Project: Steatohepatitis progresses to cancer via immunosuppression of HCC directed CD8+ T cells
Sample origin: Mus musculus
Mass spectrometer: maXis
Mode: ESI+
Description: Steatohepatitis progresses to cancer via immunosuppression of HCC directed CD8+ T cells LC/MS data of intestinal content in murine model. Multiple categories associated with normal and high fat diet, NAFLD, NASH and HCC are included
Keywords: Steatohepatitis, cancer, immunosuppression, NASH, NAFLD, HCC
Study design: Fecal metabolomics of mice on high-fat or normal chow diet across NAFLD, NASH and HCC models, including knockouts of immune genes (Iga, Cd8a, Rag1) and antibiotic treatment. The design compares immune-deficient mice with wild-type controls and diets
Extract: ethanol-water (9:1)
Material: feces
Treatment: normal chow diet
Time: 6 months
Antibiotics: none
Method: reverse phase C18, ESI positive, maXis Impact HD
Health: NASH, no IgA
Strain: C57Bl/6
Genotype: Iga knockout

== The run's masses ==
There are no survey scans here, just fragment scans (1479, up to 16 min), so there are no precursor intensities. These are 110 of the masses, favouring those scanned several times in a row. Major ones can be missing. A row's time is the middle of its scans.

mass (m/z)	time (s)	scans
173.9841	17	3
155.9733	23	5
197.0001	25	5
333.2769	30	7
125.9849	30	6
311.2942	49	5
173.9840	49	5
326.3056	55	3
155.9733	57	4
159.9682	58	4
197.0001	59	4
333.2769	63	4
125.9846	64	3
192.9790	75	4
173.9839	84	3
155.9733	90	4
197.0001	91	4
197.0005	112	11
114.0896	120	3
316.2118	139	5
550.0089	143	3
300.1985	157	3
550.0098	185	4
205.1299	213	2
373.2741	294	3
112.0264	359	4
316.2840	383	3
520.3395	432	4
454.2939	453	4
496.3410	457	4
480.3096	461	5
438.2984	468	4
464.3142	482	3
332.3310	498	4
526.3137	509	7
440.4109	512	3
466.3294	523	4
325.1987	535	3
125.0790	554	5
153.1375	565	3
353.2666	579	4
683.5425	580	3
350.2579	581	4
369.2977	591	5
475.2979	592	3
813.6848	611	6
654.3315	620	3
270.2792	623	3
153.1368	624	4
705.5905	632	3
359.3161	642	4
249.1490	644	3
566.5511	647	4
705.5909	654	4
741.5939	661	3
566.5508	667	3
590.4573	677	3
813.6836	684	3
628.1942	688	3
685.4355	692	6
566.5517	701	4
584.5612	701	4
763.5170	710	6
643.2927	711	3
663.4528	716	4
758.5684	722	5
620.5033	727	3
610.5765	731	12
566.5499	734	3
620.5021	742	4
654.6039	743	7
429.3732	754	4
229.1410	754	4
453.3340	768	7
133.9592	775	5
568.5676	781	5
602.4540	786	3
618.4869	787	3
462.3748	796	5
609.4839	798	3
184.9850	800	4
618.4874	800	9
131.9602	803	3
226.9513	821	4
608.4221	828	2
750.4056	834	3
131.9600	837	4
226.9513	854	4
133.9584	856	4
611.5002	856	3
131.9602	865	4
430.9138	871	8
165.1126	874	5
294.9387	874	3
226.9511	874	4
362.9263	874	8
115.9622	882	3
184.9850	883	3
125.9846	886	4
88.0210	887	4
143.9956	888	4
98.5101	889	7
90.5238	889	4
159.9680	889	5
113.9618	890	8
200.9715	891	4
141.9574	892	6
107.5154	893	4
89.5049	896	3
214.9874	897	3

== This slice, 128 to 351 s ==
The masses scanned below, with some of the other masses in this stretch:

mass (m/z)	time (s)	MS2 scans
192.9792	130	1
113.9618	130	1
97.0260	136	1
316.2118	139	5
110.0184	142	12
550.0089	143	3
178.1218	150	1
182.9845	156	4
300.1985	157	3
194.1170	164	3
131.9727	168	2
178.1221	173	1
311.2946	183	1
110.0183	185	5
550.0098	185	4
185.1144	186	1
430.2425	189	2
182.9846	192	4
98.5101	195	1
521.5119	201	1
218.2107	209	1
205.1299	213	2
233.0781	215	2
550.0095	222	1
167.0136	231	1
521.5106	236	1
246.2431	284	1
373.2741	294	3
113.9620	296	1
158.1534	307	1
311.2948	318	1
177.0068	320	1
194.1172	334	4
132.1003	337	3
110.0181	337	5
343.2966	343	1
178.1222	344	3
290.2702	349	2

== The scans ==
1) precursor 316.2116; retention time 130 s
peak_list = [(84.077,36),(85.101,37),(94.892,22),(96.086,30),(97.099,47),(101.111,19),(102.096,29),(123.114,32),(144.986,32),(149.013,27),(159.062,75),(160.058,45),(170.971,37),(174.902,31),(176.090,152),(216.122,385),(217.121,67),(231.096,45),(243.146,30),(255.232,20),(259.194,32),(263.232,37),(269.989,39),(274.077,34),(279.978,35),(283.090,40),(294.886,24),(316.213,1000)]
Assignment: Likely formula C16H29NO5 ([M+H]+, ion C16H30NO5+).
Candidates for C16H29NO5 [M+H]+, with the chance of each: COC(=O)CCC(=O)OCCN1C(C)(C)CC(O)CC1(C)C 44%; C=C(CC(=O)OC)OOCCN1C(C)(C)CC(O)CC1(C)C 18%; something else 38%
Peak formulas, by exact mass: 85.101 C6H13+; 176.090 C7H14NO4+; 216.122 C10H18NO4+; 217.121 C14H17O2+; 316.213 precursor

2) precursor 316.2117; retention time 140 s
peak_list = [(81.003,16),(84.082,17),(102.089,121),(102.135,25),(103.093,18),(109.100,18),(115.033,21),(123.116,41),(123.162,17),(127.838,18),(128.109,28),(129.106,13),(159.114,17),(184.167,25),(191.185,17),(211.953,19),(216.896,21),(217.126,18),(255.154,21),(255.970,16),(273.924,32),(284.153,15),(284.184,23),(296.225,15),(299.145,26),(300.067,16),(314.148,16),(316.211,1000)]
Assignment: The ion is C16H30NO5+. This scan alone may not settle the call.

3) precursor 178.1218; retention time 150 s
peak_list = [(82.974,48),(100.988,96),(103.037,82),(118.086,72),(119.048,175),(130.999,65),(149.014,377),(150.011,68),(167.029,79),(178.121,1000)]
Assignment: Precursor loses C3H9N to 119.048.

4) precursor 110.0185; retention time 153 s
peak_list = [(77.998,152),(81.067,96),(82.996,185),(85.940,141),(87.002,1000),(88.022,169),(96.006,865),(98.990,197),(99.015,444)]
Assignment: Reads as inorganic or metal-containing ion.

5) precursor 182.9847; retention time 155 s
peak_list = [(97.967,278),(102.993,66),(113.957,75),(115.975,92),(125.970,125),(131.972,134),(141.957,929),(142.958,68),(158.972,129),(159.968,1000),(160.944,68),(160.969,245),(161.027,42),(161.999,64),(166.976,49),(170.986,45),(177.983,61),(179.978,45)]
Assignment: Reads as inorganic or metal-containing ion.

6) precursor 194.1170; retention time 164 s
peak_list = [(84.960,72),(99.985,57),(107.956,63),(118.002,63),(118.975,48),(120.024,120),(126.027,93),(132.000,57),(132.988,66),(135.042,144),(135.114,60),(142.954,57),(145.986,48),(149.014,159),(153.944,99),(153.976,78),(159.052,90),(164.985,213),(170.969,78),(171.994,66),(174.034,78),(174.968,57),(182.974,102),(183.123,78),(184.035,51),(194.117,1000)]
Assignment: Best ion formula, uncertain: C11H16NO2+. This scan alone may not settle the call.

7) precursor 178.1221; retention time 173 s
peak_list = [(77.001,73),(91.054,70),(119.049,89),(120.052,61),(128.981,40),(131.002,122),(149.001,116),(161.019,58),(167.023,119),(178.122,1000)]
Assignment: Best ion formula, uncertain: C11H16NO+. This scan alone may not settle the call.

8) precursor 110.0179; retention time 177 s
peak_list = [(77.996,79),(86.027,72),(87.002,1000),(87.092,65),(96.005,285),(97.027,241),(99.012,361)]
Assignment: Likely magnesium adduct ion: MgC2H7O2Na+.

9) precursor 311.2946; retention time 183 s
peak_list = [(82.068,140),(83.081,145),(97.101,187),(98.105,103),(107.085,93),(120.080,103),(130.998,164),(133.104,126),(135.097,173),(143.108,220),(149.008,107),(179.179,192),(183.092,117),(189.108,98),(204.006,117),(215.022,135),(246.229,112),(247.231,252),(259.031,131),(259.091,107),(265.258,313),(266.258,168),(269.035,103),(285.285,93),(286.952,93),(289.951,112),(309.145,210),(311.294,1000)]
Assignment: Unassigned.

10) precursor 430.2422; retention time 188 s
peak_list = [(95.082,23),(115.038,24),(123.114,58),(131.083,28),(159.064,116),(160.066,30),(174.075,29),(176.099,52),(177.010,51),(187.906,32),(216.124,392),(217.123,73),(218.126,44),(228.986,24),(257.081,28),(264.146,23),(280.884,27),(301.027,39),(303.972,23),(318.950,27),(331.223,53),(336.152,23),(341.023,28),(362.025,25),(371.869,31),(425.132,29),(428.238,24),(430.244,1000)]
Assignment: [M+H]+ of C21H35NO8; best candidate, uncertain: COC(=O)CCC(=O)OCCN1C(C)(C)CC(OC(=O)CCC(=O)OC)CC1(C)C. Class: Carboxylic acids and derivatives. This scan alone may not settle the call.
Candidates for C21H35NO8 [M+H]+, with the chance of each: COC(=O)CCC(=O)OCCN1C(C)(C)CC(OC(=O)CCC(=O)OC)CC1(C)C 60%; something else 40%
Peak formulas, by exact mass: 115.038 C5H7O3+; 159.064 C7H11O4+; 174.075 C7H12NO4+; 216.124 C10H18NO4+; 217.123 C14H17O2+; 264.146 C11H22NO6+

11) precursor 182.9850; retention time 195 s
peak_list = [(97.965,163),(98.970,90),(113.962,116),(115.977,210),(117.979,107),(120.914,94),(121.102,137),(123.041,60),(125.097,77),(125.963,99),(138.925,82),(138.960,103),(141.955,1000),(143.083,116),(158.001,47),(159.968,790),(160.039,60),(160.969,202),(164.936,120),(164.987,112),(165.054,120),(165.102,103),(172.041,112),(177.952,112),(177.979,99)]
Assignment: Reads as inorganic or metal-containing ion. This scan alone may not settle the call.

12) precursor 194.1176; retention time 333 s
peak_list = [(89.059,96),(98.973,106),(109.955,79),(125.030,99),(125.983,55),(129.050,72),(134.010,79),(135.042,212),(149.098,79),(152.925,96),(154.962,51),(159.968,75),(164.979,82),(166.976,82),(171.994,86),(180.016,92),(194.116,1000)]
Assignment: Best ion formula, uncertain: C11H16NO2+.

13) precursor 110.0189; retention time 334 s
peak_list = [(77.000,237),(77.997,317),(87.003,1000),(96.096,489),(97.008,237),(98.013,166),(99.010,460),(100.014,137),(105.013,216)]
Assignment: Reads as inorganic or metal-containing ion. This scan alone may not settle the call.

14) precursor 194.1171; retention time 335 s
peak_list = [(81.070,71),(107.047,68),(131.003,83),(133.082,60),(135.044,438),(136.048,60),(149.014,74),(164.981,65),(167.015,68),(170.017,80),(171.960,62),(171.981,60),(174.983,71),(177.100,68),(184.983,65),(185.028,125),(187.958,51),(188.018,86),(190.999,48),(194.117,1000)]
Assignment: Best ion formula, uncertain: C11H16NO2+.

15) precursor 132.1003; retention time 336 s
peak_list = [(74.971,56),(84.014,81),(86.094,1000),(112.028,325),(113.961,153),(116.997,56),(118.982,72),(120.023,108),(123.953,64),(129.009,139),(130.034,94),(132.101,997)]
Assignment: Best ion formula, uncertain: C6H14NO2+. This scan alone may not settle the call.

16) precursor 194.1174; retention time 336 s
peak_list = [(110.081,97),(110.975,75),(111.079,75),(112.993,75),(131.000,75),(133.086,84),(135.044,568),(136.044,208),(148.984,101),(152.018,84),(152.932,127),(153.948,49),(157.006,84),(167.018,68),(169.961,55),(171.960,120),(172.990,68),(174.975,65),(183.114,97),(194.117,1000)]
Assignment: Best ion formula, uncertain: C11H16NO2+.

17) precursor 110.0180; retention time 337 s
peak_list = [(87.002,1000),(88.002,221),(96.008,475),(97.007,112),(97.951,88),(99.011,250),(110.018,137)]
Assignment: Reads as inorganic or metal-containing ion.

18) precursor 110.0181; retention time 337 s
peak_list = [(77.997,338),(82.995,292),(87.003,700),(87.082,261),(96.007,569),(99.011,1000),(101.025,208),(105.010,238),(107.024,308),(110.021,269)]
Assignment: Reads as inorganic or metal-containing ion.

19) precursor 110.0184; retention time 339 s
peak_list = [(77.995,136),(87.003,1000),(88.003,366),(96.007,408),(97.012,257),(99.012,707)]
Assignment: Reads as inorganic or metal-containing ion.

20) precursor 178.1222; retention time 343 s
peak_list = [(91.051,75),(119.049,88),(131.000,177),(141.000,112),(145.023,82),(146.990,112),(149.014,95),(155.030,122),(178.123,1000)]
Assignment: Best ion formula, uncertain: C11H16NO+. This scan alone may not settle the call.

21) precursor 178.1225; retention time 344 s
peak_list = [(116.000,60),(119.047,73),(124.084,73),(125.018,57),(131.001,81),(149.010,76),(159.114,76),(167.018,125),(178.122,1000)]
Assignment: Best ion formula, uncertain: C11H16NO+. This scan alone may not settle the call.

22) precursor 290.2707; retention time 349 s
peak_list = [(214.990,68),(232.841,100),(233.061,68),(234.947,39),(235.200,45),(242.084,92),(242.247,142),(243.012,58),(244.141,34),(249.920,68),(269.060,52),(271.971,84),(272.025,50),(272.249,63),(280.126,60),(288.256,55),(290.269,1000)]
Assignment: Best ion formula, uncertain: C16H36NO3+. This scan alone may not settle the call.

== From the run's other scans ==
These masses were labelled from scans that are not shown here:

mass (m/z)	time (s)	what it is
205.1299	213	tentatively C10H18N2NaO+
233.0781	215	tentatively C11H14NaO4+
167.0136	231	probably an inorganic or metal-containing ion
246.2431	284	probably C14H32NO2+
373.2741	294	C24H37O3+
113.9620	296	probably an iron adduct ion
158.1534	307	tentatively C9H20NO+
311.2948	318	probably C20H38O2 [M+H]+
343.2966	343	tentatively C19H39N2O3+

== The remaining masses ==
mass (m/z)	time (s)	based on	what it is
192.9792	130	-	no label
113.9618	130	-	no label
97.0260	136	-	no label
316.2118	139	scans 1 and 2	probably C16H29NO5 [M+H]+
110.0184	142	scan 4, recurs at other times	probably an inorganic or metal-containing ion (perhaps background, or a peak's tail)
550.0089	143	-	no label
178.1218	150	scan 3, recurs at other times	no label (perhaps background, or a peak's tail)
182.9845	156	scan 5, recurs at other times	probably an inorganic or metal-containing ion (perhaps background, or a peak's tail)
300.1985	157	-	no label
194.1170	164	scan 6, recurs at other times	tentatively C11H16NO2+ (perhaps background, or a peak's tail)
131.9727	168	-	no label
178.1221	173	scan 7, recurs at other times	tentatively C11H16NO+ (perhaps background, or a peak's tail)
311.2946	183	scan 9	no label
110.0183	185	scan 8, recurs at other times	probably a magnesium adduct ion (perhaps background, or a peak's tail)
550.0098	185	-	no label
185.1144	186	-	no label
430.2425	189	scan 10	tentatively COC(=O)CCC(=O)OCCN1C(C)(C)CC(OC(=O)CCC(=O)OC)CC1(C)C, C21H35NO8 [M+H]+, usually a lab contaminant
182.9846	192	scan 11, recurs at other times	probably an inorganic or metal-containing ion (perhaps background, or a peak's tail)
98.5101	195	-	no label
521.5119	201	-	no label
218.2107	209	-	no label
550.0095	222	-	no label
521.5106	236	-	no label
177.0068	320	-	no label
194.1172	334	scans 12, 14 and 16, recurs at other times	tentatively C11H16NO2+ (perhaps background, or a peak's tail)
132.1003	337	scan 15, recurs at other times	tentatively C6H14NO2+ (perhaps background, or a peak's tail)
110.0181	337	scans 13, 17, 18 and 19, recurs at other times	probably an inorganic or metal-containing ion (perhaps background, or a peak's tail)
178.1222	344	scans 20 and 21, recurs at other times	tentatively C11H16NO+ (perhaps background, or a peak's tail)
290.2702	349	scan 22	tentatively C16H36NO3+